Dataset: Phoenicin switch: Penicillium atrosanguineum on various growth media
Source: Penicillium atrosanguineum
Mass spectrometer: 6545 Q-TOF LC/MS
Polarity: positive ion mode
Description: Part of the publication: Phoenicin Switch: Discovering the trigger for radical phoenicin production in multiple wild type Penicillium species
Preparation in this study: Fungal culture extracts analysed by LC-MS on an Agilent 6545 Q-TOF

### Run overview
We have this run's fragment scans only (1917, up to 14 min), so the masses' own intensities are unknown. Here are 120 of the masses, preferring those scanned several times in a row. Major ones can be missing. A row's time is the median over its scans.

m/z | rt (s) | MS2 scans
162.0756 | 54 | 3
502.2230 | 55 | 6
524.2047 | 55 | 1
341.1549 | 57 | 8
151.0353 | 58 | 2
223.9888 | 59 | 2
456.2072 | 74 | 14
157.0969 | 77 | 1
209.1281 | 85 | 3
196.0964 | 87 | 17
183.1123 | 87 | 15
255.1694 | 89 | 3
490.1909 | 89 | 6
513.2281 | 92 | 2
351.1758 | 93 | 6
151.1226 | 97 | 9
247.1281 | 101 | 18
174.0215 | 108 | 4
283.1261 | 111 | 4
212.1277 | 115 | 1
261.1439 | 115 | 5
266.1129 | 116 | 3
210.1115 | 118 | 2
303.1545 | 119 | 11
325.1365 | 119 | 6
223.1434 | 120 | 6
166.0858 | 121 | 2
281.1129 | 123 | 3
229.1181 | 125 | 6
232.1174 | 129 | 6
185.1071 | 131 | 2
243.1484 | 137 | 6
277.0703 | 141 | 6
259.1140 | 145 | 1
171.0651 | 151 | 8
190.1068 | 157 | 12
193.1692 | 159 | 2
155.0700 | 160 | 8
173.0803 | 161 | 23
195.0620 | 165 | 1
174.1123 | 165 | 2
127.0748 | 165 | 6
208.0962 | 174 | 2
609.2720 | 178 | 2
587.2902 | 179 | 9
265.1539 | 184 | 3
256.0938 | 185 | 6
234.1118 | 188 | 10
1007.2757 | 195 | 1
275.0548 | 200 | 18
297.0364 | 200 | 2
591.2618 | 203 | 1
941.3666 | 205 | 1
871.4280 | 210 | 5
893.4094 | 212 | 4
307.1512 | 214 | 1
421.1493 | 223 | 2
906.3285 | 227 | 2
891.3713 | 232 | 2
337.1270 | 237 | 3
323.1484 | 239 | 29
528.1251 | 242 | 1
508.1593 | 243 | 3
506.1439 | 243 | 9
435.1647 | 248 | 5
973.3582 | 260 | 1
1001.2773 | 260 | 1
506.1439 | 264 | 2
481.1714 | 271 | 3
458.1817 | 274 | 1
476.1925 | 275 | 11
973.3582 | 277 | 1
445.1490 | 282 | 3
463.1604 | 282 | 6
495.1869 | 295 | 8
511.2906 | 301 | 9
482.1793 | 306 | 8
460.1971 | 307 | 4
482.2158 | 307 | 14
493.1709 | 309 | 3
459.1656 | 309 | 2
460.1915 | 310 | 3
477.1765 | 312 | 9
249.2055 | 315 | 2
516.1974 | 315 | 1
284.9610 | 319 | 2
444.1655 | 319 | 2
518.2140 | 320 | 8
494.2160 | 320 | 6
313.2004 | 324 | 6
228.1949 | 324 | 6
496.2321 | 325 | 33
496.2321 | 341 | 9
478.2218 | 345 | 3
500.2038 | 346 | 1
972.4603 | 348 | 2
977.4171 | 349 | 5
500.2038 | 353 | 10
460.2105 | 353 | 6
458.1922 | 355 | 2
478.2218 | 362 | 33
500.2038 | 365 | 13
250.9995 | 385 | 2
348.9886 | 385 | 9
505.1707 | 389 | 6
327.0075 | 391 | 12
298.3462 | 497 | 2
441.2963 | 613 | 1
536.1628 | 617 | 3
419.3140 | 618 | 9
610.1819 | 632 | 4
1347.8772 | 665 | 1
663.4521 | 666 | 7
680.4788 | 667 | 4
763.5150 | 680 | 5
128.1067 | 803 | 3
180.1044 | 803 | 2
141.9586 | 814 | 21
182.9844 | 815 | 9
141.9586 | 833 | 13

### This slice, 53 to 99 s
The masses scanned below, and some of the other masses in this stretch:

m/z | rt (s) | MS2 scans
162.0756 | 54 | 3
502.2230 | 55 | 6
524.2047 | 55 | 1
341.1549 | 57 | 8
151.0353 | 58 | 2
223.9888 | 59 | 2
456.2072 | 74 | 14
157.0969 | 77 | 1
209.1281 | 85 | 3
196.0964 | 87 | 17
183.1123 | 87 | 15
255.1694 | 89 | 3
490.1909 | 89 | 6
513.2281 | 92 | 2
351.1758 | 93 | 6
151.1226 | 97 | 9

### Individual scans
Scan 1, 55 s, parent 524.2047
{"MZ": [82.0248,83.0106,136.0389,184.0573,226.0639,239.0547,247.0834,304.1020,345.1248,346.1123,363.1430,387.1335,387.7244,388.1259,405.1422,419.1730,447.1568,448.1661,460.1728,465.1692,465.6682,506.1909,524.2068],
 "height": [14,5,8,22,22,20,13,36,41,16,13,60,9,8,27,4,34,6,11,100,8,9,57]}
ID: Ion C18H35N3NaO13+, likely [M+Na]+ of C18H35N3O13; structure open. This ion alone may not settle the call. Estimated probability 0.92.
Fragment ions: m/z 524.2068 C18H35N3NaO13+ precursor; m/z 460.1728 C13H31N3NaO13+ (loss of C5H4); m/z 447.1568 C16H28N2NaO11+ (loss of C2H7NO2); m/z 345.1248 C12H22N2NaO8+; m/z 304.1020 C12H18NO8+; m/z 239.0547 C11H11O6+; m/z 184.0573 C6H11NNaO4+; m/z 136.0389 C7H6NO2+; m/z 83.0106 C2H4NaO2+

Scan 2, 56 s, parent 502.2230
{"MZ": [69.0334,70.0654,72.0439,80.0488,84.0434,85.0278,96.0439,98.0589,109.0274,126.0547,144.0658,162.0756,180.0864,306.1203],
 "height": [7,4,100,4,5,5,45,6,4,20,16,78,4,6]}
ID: Elutes with scan 1, and the two masses fit one molecule, C18H35N3O13, as [M+Na]+ there and [M+H]+ here. The ion is then C18H36N3O13+.
Fragment ions: m/z 180.0864 C6H14NO5+; m/z 162.0756 C6H12NO4+; m/z 144.0658 C6H10NO3+; m/z 126.0547 C6H8NO2+; m/z 109.0274 C6H5O2+; m/z 98.0589 C5H8NO+; m/z 96.0439 C5H6NO+; m/z 85.0278 C4H5O2+; m/z 84.0434 C4H6NO+; m/z 80.0488 C5H6N+; m/z 72.0439 C3H6NO+; m/z 70.0654 C4H8N+; m/z 69.0334 C4H5O+
Structure candidates for C18H35N3O13 [M+H]+, most likely first: Glucosaminide, NC1C(OC2C(CO)OC(OC3C(CO)OC(O)C(N)C3O)C(N)C2O)OC(CO)C(O)C1O: 0.11; Chitintriose, NC(C=O)C(O)C(OC1OC(CO)C(OC2OC(CO)C(O)C(O)C2N)C(O)C1N)C(O)CO: 0.07; something else: 0.82

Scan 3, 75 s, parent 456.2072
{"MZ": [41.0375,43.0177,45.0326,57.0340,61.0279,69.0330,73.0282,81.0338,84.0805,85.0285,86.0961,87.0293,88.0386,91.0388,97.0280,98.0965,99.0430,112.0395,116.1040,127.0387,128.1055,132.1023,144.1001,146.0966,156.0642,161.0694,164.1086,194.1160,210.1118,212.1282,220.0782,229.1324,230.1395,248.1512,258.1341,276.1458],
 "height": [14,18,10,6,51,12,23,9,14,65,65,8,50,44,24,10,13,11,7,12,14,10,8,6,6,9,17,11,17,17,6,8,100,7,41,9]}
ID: Ion C18H34NO12+, likely [M+H]+ of C18H33NO12; structure open. Estimated probability 0.75.
Fragment ions: m/z 212.1282 C11H18NO3+; m/z 210.1118 C11H16NO3+; m/z 156.0642 C7H10NO3+; m/z 146.0966 C10H12N+; m/z 132.1023 C6H14NO2+; m/z 127.0387 C6H7O3+; m/z 112.0395 C5H6NO2+; m/z 99.0430 C5H7O2+; m/z 98.0965 C6H12N+; m/z 97.0280 C5H5O2+; m/z 91.0388 C3H7O3+; m/z 88.0386 C3H6NO2+; m/z 86.0961 C5H12N+; m/z 85.0285 C4H5O2+; m/z 84.0805 C5H10N+; m/z 81.0338 C5H5O+; m/z 73.0282 C3H5O2+; m/z 69.0330 C4H5O+; m/z 61.0279 C2H5O2+; m/z 57.0340 C3H5O+; m/z 45.0326 C2H5O+; m/z 43.0177 C2H3O+
Structure candidates for C18H33NO12 [M+H]+, most likely first: CC(C)CC(NCC1(O)OC(CO)C(OC2OC(CO)C(O)C(O)C2O)C1O)C(=O)O: 0.07; CC(C)CC(NCC1(O)OCC(O)C(OC2OC(CO)C(O)C(O)C2O)C1O)C(=O)O: 0.05; something else: 0.88

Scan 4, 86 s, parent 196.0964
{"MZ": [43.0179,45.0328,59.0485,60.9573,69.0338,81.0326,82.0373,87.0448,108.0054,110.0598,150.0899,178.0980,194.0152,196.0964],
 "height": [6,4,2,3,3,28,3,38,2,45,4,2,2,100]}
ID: Ion formula C10H14NO3+; adduct and structure open. Estimated probability 1.00.
Fragment ions: m/z 196.0964 C10H14NO3+ precursor; m/z 110.0598 C6H8NO+ (loss of C4H6O2); m/z 87.0448 C4H7O2+; m/z 81.0326 C5H5O+; m/z 69.0338 C4H5O+; m/z 59.0485 C3H7O+; m/z 45.0328 C2H5O+; m/z 43.0179 C2H3O+

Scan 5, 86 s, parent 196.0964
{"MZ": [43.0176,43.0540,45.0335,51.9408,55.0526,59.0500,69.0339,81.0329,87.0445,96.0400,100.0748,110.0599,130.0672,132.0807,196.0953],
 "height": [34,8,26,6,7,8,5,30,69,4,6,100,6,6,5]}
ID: Ion formula C10H14NO3+; adduct and structure open. Estimated probability 1.00.
Fragment ions: m/z 196.0953 C10H14NO3+ precursor; m/z 132.0807 C9H10N+ (loss of CH2O2 + H2O); m/z 110.0599 C6H8NO+ (loss of C4H6O2); m/z 100.0748 C5H10NO+ (loss of C5H4O2); m/z 87.0445 C4H7O2+; m/z 81.0329 C5H5O+; m/z 69.0339 C4H5O+; m/z 59.0500 C3H7O+; m/z 45.0335 C2H5O+; m/z 43.0540 C3H7+; m/z 43.0176 C2H3O+

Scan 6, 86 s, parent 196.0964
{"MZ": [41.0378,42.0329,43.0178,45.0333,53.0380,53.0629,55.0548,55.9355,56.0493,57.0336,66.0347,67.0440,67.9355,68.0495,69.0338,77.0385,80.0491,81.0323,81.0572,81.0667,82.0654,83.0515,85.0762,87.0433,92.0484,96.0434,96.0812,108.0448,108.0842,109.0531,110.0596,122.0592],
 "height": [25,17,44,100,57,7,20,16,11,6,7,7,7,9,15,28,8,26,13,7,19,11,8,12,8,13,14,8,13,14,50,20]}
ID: Ion formula C10H14NO3+; adduct and structure open. Estimated probability 0.99.
Fragment ions: m/z 122.0592 C7H8NO+ (loss of C3H6O2); m/z 110.0596 C6H8NO+ (loss of C4H6O2); m/z 108.0448 C6H6NO+ (loss of C4H8O2); m/z 96.0812 C6H10N+; m/z 96.0434 C5H6NO+; m/z 92.0484 C6H6N+; m/z 87.0433 C4H7O2+; m/z 82.0654 C5H8N+; m/z 81.0323 C5H5O+; m/z 80.0491 C5H6N+; m/z 77.0385 C6H5+; m/z 69.0338 C4H5O+; m/z 68.0495 C4H6N+; m/z 57.0336 C3H5O+; m/z 56.0493 C3H6N+; m/z 55.0548 C4H7+; m/z 53.0380 C4H5+; m/z 45.0333 C2H5O+; m/z 43.0178 C2H3O+; m/z 42.0329 C2H4N+; m/z 41.0378 C3H5+

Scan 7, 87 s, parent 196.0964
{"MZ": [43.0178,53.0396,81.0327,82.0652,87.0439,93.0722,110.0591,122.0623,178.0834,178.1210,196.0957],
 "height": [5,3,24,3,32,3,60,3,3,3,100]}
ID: Ion formula C10H14NO3+; adduct and structure open. Estimated probability 1.00.
Fragment ions: m/z 196.0957 C10H14NO3+ precursor; m/z 110.0591 C6H8NO+ (loss of C4H6O2); m/z 87.0439 C4H7O2+; m/z 82.0652 C5H8N+; m/z 81.0327 C5H5O+; m/z 43.0178 C2H3O+

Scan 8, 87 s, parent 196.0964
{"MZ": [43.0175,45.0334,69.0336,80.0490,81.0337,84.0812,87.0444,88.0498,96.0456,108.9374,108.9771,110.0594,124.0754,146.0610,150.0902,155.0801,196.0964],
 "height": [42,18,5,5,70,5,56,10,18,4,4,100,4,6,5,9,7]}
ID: Ion formula C10H14NO3+; adduct and structure open. Estimated probability 1.00.
Fragment ions: m/z 196.0964 C10H14NO3+ precursor; m/z 150.0902 C9H12NO+ (loss of CH2O2); m/z 124.0754 C7H10NO+ (loss of C3H4O2); m/z 110.0594 C6H8NO+ (loss of C4H6O2); m/z 87.0444 C4H7O2+; m/z 84.0812 C5H10N+; m/z 81.0337 C5H5O+; m/z 80.0490 C5H6N+; m/z 69.0336 C4H5O+; m/z 45.0334 C2H5O+; m/z 43.0175 C2H3O+

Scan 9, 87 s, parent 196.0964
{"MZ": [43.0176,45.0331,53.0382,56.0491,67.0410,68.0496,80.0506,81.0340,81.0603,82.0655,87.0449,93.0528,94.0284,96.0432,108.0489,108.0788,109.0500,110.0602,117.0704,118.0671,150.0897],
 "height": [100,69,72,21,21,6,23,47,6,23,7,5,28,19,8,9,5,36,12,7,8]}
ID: Ion formula C10H14NO3+; adduct and structure open. Estimated probability 0.99.
Fragment ions: m/z 117.0704 C9H9+ (loss of CH5NO3); m/z 110.0602 C6H8NO+ (loss of C4H6O2); m/z 96.0432 C5H6NO+; m/z 94.0284 C5H4NO+; m/z 82.0655 C5H8N+; m/z 81.0340 C5H5O+; m/z 68.0496 C4H6N+; m/z 56.0491 C3H6N+; m/z 53.0382 C4H5+; m/z 45.0331 C2H5O+; m/z 43.0176 C2H3O+

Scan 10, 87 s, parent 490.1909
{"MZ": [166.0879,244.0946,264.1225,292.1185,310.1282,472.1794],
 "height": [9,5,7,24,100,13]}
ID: Ion C21H32NO12+, likely [M+H]+ of C21H31NO12; structure open. Estimated probability 0.94. Likely class: Carboxylic acids and derivatives.
Fragment ions: m/z 472.1794 C21H30NO11+ (loss of H2O); m/z 310.1282 C15H20NO6+; m/z 264.1225 C14H18NO4+
Structure candidates for C21H31NO12 [M+H]+, most likely first: O=C(O)C(Cc1ccccc1)NCC1(O)OCC(O)C(OC2OC(CO)C(O)C(O)C2O)C1O: 0.24; O=C(O)C(Cc1ccccc1)NCC1(O)OC(CO)C(OC2OC(CO)C(O)C(O)C2O)C1O (in silico): 0.06; something else: 0.70

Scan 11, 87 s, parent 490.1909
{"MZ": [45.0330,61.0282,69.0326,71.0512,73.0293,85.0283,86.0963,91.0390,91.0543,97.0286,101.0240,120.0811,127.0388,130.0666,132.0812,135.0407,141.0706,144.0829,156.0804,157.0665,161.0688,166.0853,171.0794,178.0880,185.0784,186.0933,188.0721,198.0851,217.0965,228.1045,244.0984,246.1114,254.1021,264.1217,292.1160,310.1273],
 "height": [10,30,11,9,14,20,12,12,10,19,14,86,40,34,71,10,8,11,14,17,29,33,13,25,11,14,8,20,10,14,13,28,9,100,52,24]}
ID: Ion C21H32NO12+, likely [M+H]+ of C21H31NO12; structure open. Estimated probability 0.91.
Fragment ions: m/z 310.1273 C15H20NO6+; m/z 264.1217 C14H18NO4+; m/z 254.1021 C12H16NO5+; m/z 246.1114 C14H16NO3+; m/z 171.0794 C12H11O+; m/z 166.0853 C9H12NO2+; m/z 156.0804 C11H10N+; m/z 132.0812 C9H10N+; m/z 127.0388 C6H7O3+; m/z 120.0811 C8H10N+; m/z 101.0240 C4H5O3+; m/z 97.0286 C5H5O2+; m/z 91.0543 C7H7+; m/z 91.0390 C3H7O3+; m/z 86.0963 C5H12N+; m/z 85.0283 C4H5O2+; m/z 69.0326 C4H5O+; m/z 61.0282 C2H5O2+; m/z 45.0330 C2H5O+
Structure candidates for C21H31NO12 [M+H]+, most likely first: O=C(O)C(Cc1ccccc1)NCC1(O)OCC(O)C(OC2OC(CO)C(O)C(O)C2O)C1O: 0.19; O=C(O)C(Cc1ccccc1)NCC1(O)OC(CO)C(OC2OC(CO)C(O)C(O)C2O)C1O (in silico): 0.05; something else: 0.76

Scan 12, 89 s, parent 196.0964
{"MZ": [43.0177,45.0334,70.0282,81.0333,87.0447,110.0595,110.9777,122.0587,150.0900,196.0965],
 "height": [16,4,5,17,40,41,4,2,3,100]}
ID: Ion formula C10H14NO3+; adduct and structure open. Estimated probability 1.00.
Fragment ions: m/z 196.0965 C10H14NO3+ precursor; m/z 110.0595 C6H8NO+ (loss of C4H6O2); m/z 87.0447 C4H7O2+; m/z 81.0333 C5H5O+; m/z 70.0282 C3H4NO+; m/z 45.0334 C2H5O+; m/z 43.0177 C2H3O+

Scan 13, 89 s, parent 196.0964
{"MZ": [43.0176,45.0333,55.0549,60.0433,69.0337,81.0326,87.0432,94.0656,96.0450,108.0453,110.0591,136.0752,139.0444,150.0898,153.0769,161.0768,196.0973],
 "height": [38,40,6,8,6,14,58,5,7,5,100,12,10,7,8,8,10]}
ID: Ion formula C10H14NO3+; adduct and structure open. Estimated probability 1.00.
Fragment ions: m/z 196.0973 C10H14NO3+ precursor; m/z 136.0752 C8H10NO+ (loss of C2H4O2); m/z 110.0591 C6H8NO+ (loss of C4H6O2); m/z 96.0450 C5H6NO+; m/z 94.0656 C6H8N+; m/z 87.0432 C4H7O2+; m/z 81.0326 C5H5O+; m/z 69.0337 C4H5O+; m/z 60.0433 C2H6NO+; m/z 55.0549 C4H7+; m/z 45.0333 C2H5O+; m/z 43.0176 C2H3O+

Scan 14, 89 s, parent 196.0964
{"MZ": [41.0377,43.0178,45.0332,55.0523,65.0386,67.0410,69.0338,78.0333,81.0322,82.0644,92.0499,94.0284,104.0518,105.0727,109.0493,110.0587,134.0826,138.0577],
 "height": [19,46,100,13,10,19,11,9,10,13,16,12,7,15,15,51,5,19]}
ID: Ion formula C10H14NO3+; adduct and structure open. Estimated probability 0.99.
Fragment ions: m/z 94.0284 C5H4NO+; m/z 92.0499 C6H6N+; m/z 82.0644 C5H8N+; m/z 78.0333 C5H4N+; m/z 69.0338 C4H5O+; m/z 65.0386 C5H5+; m/z 45.0332 C2H5O+; m/z 43.0178 C2H3O+; m/z 41.0377 C3H5+

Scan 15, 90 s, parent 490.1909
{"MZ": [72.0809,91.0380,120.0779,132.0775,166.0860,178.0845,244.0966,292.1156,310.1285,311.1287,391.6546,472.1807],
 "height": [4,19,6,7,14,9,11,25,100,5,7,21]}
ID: Ion C21H32NO12+, likely [M+H]+ of C21H31NO12; structure open. Estimated probability 0.93.
Fragment ions: m/z 472.1807 C21H30NO11+ (loss of H2O); m/z 310.1285 C15H20NO6+; m/z 244.0966 C14H14NO3+; m/z 166.0860 C9H12NO2+; m/z 91.0380 C3H7O3+; m/z 72.0809 C4H10N+
Structure candidates for C21H31NO12 [M+H]+, most likely first: O=C(O)C(Cc1ccccc1)NCC1(O)OCC(O)C(OC2OC(CO)C(O)C(O)C2O)C1O: 0.24; O=C(O)C(Cc1ccccc1)NCC1(O)OC(CO)C(OC2OC(CO)C(O)C(O)C2O)C1O (in silico): 0.06; something else: 0.70

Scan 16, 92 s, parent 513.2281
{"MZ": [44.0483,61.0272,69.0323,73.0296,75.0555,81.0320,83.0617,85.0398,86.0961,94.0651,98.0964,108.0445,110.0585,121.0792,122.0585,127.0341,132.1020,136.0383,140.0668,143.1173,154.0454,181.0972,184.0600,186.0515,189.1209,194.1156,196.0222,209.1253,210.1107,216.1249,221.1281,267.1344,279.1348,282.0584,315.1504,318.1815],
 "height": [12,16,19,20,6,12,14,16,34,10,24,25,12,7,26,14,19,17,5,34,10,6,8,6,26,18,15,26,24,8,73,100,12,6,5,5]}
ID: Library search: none. Ranked ion formulas (unconfirmed): C21H33N6O9+, score 0.12. Small ions: 143.1173 C7H15N2O+, 132.1020 C6H14NO2+, 108.0445 C6H6NO+, 98.0964 C6H12N+, 94.0651 C6H8N+, 86.0961 C5H12N+, 85.0398 C3H5N2O+, 75.0555 C2H7N2O+.

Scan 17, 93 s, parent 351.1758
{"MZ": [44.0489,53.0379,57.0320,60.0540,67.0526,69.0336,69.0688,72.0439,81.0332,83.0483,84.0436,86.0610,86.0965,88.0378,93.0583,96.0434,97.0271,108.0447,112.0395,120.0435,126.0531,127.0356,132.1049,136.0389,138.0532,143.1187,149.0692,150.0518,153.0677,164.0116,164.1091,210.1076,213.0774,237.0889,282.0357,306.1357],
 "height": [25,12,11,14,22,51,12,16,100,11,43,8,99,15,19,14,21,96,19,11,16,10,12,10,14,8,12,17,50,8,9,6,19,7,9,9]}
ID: Ion C14H27N2O8+, likely [M+H]+ of C14H26N2O8; structure open. Estimated probability 0.89. Likely class: Carboxylic acids and derivatives. A better scan would help confirm this.
Fragment ions: m/z 136.0389 C7H6NO2+; m/z 120.0435 C7H6NO+; m/z 112.0395 C5H6NO2+; m/z 108.0447 C6H6NO+; m/z 96.0434 C5H6NO+; m/z 86.0965 C5H12N+; m/z 84.0436 C4H6NO+; m/z 83.0483 C5H7O+; m/z 81.0332 C5H5O+; m/z 72.0439 C3H6NO+; m/z 69.0688 C5H9+; m/z 69.0336 C4H5O+; m/z 53.0379 C4H5+; m/z 44.0489 C2H6N+

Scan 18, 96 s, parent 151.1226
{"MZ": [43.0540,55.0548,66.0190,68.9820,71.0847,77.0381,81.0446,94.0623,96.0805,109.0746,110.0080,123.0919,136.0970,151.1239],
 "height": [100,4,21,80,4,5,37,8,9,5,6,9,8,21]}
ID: Ion formula C9H15N2+; adduct and structure open. Estimated probability 0.97.
Fragment ions: m/z 151.1239 C9H15N2+ precursor; m/z 123.0919 C7H11N2+ (loss of C2H4); m/z 96.0805 C6H10N+ (loss of C3H5N); m/z 81.0446 C4H5N2+ (loss of C5H10); m/z 77.0381 C6H5+ (loss of C3H10N2); m/z 71.0847 C5H11+ (loss of C4H4N2); m/z 55.0548 C4H7+ (loss of C5H8N2); m/z 43.0540 C3H7+
Structure candidates for C9H15N2 [M]+, most likely first: 1-pentylpyrazin-1-ium, CCCCC[n+]1ccncc1: 0.28; 1-pentylpyridazin-1-ium, CCCCC[n+]1ccccn1: 0.19; 1-(3-methylbutyl)pyrazin-1-ium, CC(C)CC[n+]1ccncc1: 0.13; 1-pentylpyrimidin-1-ium, CCCCC[n+]1cccnc1: 0.10; something else: 0.30

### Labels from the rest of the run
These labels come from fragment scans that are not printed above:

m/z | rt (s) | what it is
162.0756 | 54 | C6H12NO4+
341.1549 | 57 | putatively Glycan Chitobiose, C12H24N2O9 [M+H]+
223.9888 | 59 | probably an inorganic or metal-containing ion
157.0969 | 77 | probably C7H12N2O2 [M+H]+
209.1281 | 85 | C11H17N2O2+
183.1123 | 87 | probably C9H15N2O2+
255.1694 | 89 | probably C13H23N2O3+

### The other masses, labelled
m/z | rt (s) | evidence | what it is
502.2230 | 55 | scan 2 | probably C18H35N3O13 [M+H]+
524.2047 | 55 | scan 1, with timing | probably [M+Na]+ of the molecule that gives 502.2230 (C18H35N3O13)
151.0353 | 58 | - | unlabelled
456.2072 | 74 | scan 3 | probably C18H33NO12 [M+H]+
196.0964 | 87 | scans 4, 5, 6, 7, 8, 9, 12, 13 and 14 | C10H14NO3+
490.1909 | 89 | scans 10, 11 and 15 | probably C21H31NO12 [M+H]+
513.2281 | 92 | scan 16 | unlabelled
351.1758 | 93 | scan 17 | probably C14H26N2O8 [M+H]+
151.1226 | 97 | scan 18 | C9H15N2+

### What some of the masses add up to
- At 55 s, 2 masses probably come from one molecule, C18H35N3O13: 502.2230 [M+H]+ and 524.2047 [M+Na]+.